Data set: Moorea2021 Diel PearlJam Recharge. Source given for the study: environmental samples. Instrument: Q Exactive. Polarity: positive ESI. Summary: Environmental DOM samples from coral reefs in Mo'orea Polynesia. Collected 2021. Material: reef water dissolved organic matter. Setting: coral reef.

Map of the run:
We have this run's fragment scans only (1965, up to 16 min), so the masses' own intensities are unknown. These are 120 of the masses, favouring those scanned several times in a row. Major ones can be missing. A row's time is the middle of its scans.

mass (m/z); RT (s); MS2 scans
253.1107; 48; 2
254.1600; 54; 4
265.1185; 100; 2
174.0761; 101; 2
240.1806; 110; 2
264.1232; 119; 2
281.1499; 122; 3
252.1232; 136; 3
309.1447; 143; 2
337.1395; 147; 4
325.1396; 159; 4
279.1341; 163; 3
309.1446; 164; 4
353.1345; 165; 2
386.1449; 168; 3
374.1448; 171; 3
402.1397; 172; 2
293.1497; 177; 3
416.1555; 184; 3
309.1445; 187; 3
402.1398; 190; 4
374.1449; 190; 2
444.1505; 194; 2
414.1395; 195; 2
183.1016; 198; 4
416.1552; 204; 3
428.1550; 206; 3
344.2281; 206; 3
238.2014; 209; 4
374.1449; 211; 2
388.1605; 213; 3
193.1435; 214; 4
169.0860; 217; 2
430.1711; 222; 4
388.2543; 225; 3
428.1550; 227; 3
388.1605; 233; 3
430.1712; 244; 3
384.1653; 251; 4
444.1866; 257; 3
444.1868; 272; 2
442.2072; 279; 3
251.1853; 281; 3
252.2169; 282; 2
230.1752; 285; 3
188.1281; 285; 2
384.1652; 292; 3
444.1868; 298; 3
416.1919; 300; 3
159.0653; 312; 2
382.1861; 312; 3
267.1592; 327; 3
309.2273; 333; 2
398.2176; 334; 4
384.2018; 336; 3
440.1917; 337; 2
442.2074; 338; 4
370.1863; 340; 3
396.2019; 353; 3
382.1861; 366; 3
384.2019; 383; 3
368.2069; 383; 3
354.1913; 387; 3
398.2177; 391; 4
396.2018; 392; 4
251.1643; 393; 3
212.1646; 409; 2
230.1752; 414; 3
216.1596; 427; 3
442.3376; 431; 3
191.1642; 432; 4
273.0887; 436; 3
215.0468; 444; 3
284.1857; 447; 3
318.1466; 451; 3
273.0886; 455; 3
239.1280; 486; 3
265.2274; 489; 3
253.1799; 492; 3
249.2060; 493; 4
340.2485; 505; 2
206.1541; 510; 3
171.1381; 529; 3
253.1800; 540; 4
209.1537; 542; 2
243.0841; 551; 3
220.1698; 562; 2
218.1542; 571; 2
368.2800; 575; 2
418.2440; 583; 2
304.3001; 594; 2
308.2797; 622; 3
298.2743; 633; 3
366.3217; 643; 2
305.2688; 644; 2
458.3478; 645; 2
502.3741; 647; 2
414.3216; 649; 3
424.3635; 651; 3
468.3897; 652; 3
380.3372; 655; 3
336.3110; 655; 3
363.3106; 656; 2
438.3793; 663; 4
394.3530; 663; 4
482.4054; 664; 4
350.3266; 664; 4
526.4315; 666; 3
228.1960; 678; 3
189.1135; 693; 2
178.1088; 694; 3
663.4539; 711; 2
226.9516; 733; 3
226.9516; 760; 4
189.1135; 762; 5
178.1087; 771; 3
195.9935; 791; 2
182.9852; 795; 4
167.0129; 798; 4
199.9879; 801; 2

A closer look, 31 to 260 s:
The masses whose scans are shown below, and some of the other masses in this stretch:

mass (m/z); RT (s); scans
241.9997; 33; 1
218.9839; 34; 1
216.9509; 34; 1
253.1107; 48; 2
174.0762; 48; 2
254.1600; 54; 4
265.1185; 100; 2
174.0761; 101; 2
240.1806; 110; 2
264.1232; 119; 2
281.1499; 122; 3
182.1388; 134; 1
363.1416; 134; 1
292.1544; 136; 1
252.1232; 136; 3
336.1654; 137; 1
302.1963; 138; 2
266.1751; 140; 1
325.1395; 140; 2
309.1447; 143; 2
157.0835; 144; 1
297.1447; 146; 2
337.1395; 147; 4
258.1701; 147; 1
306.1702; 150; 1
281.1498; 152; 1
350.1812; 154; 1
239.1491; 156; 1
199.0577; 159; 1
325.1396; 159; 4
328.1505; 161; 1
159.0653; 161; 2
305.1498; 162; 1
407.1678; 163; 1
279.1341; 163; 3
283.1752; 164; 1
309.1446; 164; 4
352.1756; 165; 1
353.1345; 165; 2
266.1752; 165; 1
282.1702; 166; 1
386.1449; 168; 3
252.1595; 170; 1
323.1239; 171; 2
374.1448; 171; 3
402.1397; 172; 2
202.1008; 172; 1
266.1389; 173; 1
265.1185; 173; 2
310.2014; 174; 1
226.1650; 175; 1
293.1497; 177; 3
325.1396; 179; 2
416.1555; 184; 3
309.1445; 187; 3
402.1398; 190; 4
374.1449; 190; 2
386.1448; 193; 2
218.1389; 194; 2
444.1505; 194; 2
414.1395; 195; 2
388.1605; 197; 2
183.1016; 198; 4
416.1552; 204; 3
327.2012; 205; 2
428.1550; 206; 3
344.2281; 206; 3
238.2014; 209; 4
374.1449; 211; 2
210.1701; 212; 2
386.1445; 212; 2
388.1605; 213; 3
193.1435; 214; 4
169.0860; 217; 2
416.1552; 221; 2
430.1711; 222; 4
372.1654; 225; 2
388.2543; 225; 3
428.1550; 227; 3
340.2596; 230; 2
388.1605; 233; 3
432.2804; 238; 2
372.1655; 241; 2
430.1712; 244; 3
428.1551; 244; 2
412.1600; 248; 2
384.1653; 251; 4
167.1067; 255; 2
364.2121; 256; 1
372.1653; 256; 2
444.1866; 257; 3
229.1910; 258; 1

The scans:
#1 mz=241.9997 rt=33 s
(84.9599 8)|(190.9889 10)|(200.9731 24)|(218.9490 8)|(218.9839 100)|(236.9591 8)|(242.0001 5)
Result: Reads as inorganic or metal-containing ion.

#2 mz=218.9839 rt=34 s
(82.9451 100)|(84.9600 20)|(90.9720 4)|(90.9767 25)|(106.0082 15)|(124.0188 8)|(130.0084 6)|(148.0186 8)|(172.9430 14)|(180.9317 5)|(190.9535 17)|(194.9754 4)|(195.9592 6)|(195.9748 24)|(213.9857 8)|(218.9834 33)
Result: Reads as inorganic or metal-containing ion.

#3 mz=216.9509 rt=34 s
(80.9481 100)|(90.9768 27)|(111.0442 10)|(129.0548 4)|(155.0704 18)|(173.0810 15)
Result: Reads as inorganic or metal-containing ion.

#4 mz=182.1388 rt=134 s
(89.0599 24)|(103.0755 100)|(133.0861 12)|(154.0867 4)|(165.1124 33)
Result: [M+NH4]+ of C7H16O4, probably Triethylene glycol monomethyl ether, COCCOCCOCCO.
Assigned peaks:
m/z 89.0599 C4H9O2+
m/z 103.0755 C5H11O2+ (*CCOCCOC)
m/z 133.0861 C6H13O3+
m/z 165.1124 C7H17O4+
Candidates for C7H16O4 [M+NH4]+, with the chance of each:
Triethylene glycol monomethyl ether, COCCOCCOCCO: 80%
not listed: 20%

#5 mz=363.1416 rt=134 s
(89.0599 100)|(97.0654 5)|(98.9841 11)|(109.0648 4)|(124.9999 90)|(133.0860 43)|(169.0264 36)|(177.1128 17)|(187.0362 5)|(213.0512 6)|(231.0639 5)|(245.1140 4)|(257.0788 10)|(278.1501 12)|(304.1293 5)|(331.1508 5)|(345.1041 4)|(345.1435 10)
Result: Formula candidates: C12H28O10P+ 0.54; C17H24NaO7+ 0.38. If right, neutral C12H27O10P, [M+H]+. Under C12H28O10P+: peaks explained: 257.0788 C8H18O7P+, 231.0639 C6H16O7P+, 187.0362 C4H12O6P+, 177.1128 C8H17O4+, 169.0264 C4H10O5P+, 133.0860 C6H13O3+, 124.9999 C2H6O4P+, 109.0648 C7H9O+, 98.9841 H4O4P+, 97.0654 C6H9O+, 89.0599 C4H9O2+.

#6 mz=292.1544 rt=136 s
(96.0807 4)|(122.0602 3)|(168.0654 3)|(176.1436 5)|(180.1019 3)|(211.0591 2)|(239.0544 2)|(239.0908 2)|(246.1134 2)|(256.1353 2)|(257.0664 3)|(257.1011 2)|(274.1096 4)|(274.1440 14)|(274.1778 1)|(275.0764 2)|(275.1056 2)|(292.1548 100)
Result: Ion C16H22NO4+, likely [M+H]+ of C16H21NO4; structure open.
Assigned peaks:
m/z 96.0807 C6H10N+
m/z 122.0602 C7H8NO+
m/z 168.0654 C8H10NO3+
m/z 176.1436 C12H18N+
m/z 180.1019 C10H14NO2+
m/z 246.1134 C14H16NO3+
m/z 274.1440 C16H20NO3+
m/z 292.1548 C16H22NO4+ precursor
Candidates for C16H21NO4 [M+H]+, with the chance of each:
O=C1CC2CC3C(=O)C4(O)N5CCCC13C4(C2)C(O)CC5: 10%
not listed: 90%

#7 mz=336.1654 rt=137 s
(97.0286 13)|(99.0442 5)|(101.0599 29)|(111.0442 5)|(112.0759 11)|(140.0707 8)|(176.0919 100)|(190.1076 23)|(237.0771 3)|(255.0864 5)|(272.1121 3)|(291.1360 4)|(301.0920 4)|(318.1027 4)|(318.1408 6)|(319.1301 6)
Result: Best ion formula, uncertain: C14H26NO8+.
Assigned peaks:
m/z 97.0286 C5H5O2+
m/z 99.0442 C5H7O2+
m/z 101.0599 C5H9O2+
m/z 111.0442 C6H7O2+
m/z 112.0759 C6H10NO+
m/z 140.0707 C7H10NO2+
m/z 176.0919 C7H14NO4+
m/z 190.1076 C8H16NO4+
m/z 255.0864 C12H15O6+

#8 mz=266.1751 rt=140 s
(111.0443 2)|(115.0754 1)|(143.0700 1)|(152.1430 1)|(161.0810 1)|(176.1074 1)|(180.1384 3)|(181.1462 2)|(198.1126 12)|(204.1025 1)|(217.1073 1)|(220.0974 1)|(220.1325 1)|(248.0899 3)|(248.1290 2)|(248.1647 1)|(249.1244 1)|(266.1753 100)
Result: Best ion formula, uncertain: C15H24NO3+. A better scan would help confirm this.
Assigned peaks:
m/z 111.0443 C6H7O2+
m/z 115.0754 C6H11O2+
m/z 143.0700 C7H11O3+
m/z 152.1430 C10H18N+
m/z 176.1074 C11H14NO+
m/z 180.1384 C11H18NO+
m/z 198.1126 C10H16NO3+
m/z 204.1025 C12H14NO2+
m/z 220.1325 C13H18NO2+
m/z 248.1647 C15H22NO2+
m/z 266.1753 C15H24NO3+ precursor

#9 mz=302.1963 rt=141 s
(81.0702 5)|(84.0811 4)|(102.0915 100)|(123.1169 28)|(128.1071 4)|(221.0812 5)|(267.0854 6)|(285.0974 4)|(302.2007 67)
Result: Formula candidates: C15H28NO5+ 0.60. If right, neutral C15H27NO5, [M+H]+. Under C15H28NO5+: peaks explained: 123.1169 C9H15+, 102.0915 C5H12NO+, 84.0811 C5H10N+, 81.0702 C6H9+.

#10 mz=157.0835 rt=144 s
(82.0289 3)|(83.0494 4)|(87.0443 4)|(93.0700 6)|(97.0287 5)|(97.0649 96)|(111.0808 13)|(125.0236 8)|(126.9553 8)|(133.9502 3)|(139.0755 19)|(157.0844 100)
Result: Tentatively 2-(2-Ethoxyethoxy)ethanol, CCOCCOCCO (C6H14O3, [M+Na]+). Likely class: Organooxygen compounds. Another ion of the same compound would help confirm this.
Assigned peaks:
m/z 87.0443 C4H7O2+
m/z 97.0649 C6H9O+
m/z 157.0844 C6H14NaO3+ precursor

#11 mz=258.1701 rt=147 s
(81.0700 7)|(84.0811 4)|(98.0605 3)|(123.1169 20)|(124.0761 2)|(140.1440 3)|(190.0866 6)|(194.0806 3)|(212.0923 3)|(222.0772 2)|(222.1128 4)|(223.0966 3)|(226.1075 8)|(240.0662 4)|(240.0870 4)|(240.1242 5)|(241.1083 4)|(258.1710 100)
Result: Ion C13H24NO4+, likely [M+H]+ of C13H23NO4; structure open.

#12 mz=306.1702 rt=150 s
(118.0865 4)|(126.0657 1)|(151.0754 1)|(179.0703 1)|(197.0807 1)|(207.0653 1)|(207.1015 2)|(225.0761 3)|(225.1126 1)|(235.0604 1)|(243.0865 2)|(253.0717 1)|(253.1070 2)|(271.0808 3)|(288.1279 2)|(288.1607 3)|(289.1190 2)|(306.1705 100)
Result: Best ion formula, uncertain: C17H24NO4+. A better scan would help confirm this.

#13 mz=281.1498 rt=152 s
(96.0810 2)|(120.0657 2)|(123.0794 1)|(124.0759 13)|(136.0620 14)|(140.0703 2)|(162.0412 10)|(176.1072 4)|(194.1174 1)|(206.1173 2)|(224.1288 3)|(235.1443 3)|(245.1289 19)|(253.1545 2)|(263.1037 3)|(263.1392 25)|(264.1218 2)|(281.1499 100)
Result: Best ion formula, uncertain: C14H21N2O4+.
Assigned peaks:
m/z 96.0810 C6H10N+
m/z 120.0657 C4H10NO3+
m/z 124.0759 C7H10NO+
m/z 140.0703 C7H10NO2+
m/z 176.1072 C11H14NO+
m/z 194.1174 C11H16NO2+
m/z 206.1173 C12H16NO2+
m/z 224.1288 C12H18NO3+
m/z 235.1443 C13H19N2O2+
m/z 245.1289 C14H17N2O2+
m/z 253.1545 C13H21N2O3+
m/z 263.1392 C14H19N2O3+
m/z 281.1499 C14H21N2O4+ precursor

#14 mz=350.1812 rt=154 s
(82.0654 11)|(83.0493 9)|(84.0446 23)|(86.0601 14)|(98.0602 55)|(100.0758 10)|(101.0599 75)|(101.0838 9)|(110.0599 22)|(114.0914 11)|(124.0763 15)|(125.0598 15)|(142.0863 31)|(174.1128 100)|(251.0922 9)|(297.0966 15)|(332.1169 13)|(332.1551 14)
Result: Best ion formula, uncertain: C15H28NO8+. Another ion of the same compound would help confirm this.
Assigned peaks:
m/z 82.0654 C5H8N+
m/z 83.0493 C5H7O+
m/z 84.0446 C4H6NO+
m/z 86.0601 C4H8NO+
m/z 98.0602 C5H8NO+
m/z 100.0758 C5H10NO+
m/z 101.0599 C5H9O2+
m/z 110.0599 C6H8NO+
m/z 114.0914 C6H12NO+
m/z 124.0763 C7H10NO+
m/z 125.0598 C7H9O2+
m/z 142.0863 C7H12NO2+
m/z 174.1128 C8H16NO3+
m/z 251.0922 C13H15O5+

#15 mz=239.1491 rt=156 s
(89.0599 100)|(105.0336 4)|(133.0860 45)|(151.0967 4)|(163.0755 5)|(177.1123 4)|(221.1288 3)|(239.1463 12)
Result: [M+H]+ of C10H22O6, probably pentaethylene glycol, OCCOCCOCCOCCOCCO.
Assigned peaks:
m/z 89.0599 C4H9O2+ (*CCOCCO)
m/z 105.0336 C7H5O+
m/z 133.0860 C6H13O3+ (*CCOCCOCCO)
m/z 177.1123 C8H17O4+ (*CCOCCOCCOCCO)
m/z 239.1463 C10H23O6+ precursor
Candidates for C10H22O6 [M+H]+, with the chance of each:
pentaethylene glycol, OCCOCCOCCOCCOCCO: 70%
not listed: 30%

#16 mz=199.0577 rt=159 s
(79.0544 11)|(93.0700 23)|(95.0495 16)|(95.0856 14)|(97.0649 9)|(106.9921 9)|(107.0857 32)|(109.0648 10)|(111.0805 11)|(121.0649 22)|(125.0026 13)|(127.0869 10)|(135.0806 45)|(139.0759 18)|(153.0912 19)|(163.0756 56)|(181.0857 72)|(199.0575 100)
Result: Ion formula C7H12NaO5+; adduct and structure open. Another ion of the same compound would help confirm this.

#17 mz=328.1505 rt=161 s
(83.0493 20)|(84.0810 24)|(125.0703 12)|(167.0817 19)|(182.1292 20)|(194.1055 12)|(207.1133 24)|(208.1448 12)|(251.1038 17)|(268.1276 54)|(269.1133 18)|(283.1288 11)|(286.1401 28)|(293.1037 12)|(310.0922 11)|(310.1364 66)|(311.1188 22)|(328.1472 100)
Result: Precursor loses C2H2O to 286.1401, CH3NO to 283.1288, C8H13NO5 to 125.0703. Small ions: 167.0817 C8H11N2O2+, 84.0810 C5H10N+, 83.0493 C5H7O+. Often a marker: 84.0810 (lysine or pipecolate immonium); isomers are possible.

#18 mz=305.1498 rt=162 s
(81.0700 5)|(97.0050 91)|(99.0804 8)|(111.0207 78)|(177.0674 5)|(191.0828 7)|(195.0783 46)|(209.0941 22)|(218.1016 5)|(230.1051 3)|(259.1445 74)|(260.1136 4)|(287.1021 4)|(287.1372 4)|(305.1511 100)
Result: Best ion formula, uncertain: C16H21N2O4+. A better scan would help confirm this.

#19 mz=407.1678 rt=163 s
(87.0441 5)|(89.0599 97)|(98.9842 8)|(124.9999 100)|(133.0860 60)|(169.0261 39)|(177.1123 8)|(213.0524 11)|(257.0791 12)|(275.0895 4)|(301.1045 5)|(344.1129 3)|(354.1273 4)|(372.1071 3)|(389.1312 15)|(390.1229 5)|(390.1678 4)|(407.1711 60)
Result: Formula candidates: C14H32O11P+ 0.38; C19H28NaO8+ 0.28. Small ions: 133.0860 C6H13O3+, 89.0599 C4H9O2+, 87.0441 C4H7O2+. Often a marker: 133.0860 (polyethylene glycol unit), 89.0599 (polyethylene glycol unit); isomers are possible.

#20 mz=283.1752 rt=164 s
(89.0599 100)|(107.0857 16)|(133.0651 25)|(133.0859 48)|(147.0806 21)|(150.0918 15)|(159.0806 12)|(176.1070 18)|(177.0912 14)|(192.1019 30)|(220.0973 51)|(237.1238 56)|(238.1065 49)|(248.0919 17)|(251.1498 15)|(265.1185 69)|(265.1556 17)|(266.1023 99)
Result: Precursor loses CH4O to 251.1498. Small ions: 150.0918 C9H12NO+, 133.0859 C6H13O3+, 89.0599 C4H9O2+. Often a marker: 133.0859 (polyethylene glycol unit), 89.0599 (polyethylene glycol unit); isomers are possible.

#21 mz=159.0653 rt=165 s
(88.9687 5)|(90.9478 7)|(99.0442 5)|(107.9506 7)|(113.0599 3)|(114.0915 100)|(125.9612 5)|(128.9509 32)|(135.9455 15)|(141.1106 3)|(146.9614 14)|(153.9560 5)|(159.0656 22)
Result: Ion formula C7H11O4+; adduct and structure open. A better scan would help confirm this. Some main peaks are unassigned, so the spectrum may be mixed.

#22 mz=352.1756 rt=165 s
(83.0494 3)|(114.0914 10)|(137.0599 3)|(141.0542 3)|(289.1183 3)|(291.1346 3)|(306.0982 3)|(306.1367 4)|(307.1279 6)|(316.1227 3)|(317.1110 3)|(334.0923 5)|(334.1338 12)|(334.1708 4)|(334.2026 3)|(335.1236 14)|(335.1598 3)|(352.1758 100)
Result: Best ion formula, uncertain: C18H26NO6+.

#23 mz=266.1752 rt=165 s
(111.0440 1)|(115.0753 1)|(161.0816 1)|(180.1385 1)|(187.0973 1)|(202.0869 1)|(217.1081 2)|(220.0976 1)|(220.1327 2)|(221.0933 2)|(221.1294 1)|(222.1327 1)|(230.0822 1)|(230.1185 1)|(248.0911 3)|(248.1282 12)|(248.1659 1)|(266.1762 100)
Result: Best ion formula, uncertain: C15H24NO3+. A better scan would help confirm this.

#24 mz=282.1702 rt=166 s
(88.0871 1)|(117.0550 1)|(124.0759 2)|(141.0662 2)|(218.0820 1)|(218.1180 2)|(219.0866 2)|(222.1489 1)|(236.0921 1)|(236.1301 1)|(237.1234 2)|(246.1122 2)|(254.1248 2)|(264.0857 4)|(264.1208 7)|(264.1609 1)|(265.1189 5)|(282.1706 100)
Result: Best ion formula, uncertain: C15H24NO4+. A better scan would help confirm this.

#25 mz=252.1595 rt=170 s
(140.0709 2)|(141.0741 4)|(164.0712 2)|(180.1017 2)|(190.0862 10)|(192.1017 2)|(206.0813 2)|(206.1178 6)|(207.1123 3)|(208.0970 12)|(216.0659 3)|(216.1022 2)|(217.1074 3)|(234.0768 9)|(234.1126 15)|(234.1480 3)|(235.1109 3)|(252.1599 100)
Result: Best ion formula, uncertain: C14H22NO3+.

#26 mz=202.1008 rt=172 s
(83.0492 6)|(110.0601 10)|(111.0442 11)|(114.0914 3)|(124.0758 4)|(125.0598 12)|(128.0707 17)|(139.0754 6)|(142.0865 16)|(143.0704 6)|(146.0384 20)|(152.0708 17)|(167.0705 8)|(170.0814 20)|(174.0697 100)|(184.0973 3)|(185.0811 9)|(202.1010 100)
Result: Ion C8H16N3OS+, likely [M+H]+ of C8H15N3OS; structure open. A better scan would help confirm this.
Assigned peaks:
m/z 83.0492 C5H7O+
m/z 110.0601 C6H8NO+
m/z 124.0758 C7H10NO+
m/z 146.0384 C4H8N3OS+
m/z 174.0697 C6H12N3OS+
m/z 202.1010 C8H16N3OS+ precursor

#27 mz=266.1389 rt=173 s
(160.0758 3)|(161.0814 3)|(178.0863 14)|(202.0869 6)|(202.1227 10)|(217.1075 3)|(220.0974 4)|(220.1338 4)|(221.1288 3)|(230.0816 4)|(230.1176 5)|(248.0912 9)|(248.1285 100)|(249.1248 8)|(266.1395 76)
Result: Probably not a sample metabolite as such: calcium adduct ion, CaC11H25NO2Na+.

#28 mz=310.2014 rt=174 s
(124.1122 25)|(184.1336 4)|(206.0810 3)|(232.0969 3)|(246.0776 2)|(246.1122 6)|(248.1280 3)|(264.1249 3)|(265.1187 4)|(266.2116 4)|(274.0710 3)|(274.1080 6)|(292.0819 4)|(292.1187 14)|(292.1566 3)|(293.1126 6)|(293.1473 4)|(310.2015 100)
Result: Best ion formula, uncertain: C17H28NO4+. A better scan would help confirm this.

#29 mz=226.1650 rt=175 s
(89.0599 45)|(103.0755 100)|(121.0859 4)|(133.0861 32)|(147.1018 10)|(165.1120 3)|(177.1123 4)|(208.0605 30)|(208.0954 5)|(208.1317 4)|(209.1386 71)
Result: [M+NH4]+ of C9H20O5, probably COCCOCCOCCOCCO.
Assigned peaks:
m/z 89.0599 C4H9O2+
m/z 103.0755 C5H11O2+ (*CCOCCOC)
m/z 133.0861 C6H13O3+
m/z 147.1018 C7H15O3+ (*CCOCCOCCOC)
m/z 177.1123 C8H17O4+
m/z 209.1386 C9H21O5+
Candidates for C9H20O5 [M+NH4]+, with the chance of each:
COCCOCCOCCOCCO: 71%
not listed: 29%

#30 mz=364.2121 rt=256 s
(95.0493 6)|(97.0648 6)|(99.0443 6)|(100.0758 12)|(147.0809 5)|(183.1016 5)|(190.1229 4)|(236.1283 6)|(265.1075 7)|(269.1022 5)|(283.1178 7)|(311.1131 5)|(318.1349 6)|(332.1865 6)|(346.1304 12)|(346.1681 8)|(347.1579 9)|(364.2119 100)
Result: Best ion formula, uncertain: C20H30NO5+.
Assigned peaks:
m/z 95.0493 C6H7O+
m/z 97.0648 C6H9O+
m/z 99.0443 C5H7O2+
m/z 100.0758 C5H10NO+
m/z 147.0809 C10H11O+
m/z 183.1016 C10H15O3+
m/z 190.1229 C12H16NO+
m/z 236.1283 C13H18NO3+
m/z 265.1075 C14H17O5+
m/z 332.1865 C19H26NO4+
m/z 364.2119 C20H30NO5+ precursor
Candidates for C20H26O5 [M+NH4]+, with the chance of each:
Brevilin a, CC=C(C)C(=O)OC1C2C(CC(C)C3C=CC(=O)C31C)OC(=O)C2C: 14%
not listed: 86%

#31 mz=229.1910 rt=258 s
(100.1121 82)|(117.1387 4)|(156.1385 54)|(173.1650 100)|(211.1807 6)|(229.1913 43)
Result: [M+H]+ of C12H24N2O2, probably N-[6-(propanoylamino)hexyl]propanamide, CCC(=O)NCCCCCCNC(=O)CC.
Assigned peaks:
m/z 100.1121 C6H14N+
m/z 156.1385 C9H18NO+ (*CCCCCCNC(=O)CC)
m/z 173.1650 C9H21N2O+ (*NCCCCCCNC(=O)CC)
m/z 211.1807 C12H23N2O+
m/z 229.1913 C12H25N2O2+ precursor
Candidates for C12H24N2O2 [M+H]+, with the chance of each:
N-[6-(propanoylamino)hexyl]propanamide, CCC(=O)NCCCCCCNC(=O)CC: 74%
not listed: 26%

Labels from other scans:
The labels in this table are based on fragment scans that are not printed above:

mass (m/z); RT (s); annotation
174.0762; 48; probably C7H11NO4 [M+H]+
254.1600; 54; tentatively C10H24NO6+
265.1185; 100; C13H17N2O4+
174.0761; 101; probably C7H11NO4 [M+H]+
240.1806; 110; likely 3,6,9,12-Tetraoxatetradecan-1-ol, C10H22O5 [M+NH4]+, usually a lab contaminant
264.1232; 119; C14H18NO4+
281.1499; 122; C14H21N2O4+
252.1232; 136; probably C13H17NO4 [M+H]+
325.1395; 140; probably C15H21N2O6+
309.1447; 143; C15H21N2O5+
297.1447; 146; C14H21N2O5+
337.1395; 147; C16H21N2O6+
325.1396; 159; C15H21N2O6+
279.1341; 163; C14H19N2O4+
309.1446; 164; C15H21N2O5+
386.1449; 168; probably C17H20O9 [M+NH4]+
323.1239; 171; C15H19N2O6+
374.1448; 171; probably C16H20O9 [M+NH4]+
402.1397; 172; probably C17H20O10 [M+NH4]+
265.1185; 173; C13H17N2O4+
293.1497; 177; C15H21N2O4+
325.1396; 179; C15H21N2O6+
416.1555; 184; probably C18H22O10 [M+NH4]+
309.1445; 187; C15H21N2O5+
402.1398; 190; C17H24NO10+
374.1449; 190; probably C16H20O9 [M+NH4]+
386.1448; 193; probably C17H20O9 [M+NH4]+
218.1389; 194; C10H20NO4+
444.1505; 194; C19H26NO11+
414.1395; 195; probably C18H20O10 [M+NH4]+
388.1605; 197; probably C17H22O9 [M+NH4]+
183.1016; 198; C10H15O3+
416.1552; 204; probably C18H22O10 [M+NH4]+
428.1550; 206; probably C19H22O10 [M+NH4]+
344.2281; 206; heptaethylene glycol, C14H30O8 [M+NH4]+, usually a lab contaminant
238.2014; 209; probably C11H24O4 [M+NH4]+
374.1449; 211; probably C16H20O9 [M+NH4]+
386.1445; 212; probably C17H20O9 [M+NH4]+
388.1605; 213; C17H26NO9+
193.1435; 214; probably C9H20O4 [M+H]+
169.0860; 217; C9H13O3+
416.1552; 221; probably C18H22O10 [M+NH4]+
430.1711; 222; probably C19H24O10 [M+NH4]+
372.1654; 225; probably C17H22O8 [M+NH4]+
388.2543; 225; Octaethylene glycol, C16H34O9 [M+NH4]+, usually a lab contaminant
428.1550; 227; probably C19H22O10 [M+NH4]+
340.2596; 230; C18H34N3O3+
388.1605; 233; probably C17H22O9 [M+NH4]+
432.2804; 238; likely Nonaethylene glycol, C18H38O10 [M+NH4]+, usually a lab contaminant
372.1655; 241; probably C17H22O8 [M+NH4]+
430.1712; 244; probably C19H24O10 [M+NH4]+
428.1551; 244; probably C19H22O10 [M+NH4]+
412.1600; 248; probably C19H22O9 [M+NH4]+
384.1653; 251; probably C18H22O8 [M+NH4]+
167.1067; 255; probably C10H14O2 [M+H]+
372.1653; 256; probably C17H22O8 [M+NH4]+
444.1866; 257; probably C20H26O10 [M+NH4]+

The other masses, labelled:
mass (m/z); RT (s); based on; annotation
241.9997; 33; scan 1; probably an inorganic or metal-containing ion
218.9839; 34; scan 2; probably an inorganic or metal-containing ion
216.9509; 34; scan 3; probably an inorganic or metal-containing ion
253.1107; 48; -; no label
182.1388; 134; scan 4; likely Triethylene glycol monomethyl ether, C7H16O4 [M+NH4]+, usually a lab contaminant
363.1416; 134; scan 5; no label
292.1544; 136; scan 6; probably C16H21NO4 [M+H]+
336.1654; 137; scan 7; tentatively C14H26NO8+
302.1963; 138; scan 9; no label
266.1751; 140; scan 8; tentatively C15H24NO3+
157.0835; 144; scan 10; tentatively 2-(2-Ethoxyethoxy)ethanol, C6H14O3 [M+Na]+, usually a lab contaminant
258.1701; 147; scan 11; probably C13H23NO4 [M+H]+
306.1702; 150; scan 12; tentatively C17H24NO4+
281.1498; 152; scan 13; tentatively C14H21N2O4+
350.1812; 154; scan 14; tentatively C15H28NO8+
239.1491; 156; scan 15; likely pentaethylene glycol, C10H22O6 [M+H]+, usually a lab contaminant
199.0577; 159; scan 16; probably C7H12NaO5+
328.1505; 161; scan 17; no label
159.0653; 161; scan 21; probably C7H11O4+ (the spectrum may be mixed)
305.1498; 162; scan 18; tentatively C16H21N2O4+
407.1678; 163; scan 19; no label
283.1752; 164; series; likely a PEG-type polymer or detergent, in a series with steps of C2H4O
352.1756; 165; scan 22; tentatively C18H26NO6+
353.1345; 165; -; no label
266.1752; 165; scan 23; tentatively C15H24NO3+
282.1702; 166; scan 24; tentatively C15H24NO4+
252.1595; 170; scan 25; tentatively C14H22NO3+
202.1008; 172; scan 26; probably C8H15N3OS [M+H]+
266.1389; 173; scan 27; probably a calcium adduct ion
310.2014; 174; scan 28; tentatively C17H28NO4+
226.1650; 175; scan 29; likely COCCOCCOCCOCCO, C9H20O5 [M+NH4]+, usually a lab contaminant
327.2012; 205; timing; probably [M+H]+ of the molecule that gives 344.2281 (heptaethylene glycol), usually a lab contaminant
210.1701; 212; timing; probably [M+NH4]+ of the molecule that gives 193.1435 (C9H20O4)
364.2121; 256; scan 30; tentatively C20H30NO5+
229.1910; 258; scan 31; likely N-[6-(propanoylamino)hexyl]propanamide, C12H24N2O2 [M+H]+

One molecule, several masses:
- At 206 s, 2 masses probably come from one molecule, heptaethylene glycol (C14H30O8), usually a lab contaminant: 344.2281 [M+NH4]+ and 327.2012 [M+H]+.
- At 214 s, 2 masses probably come from one molecule, C9H20O4: 193.1435 [M+H]+ and 210.1701 [M+NH4]+.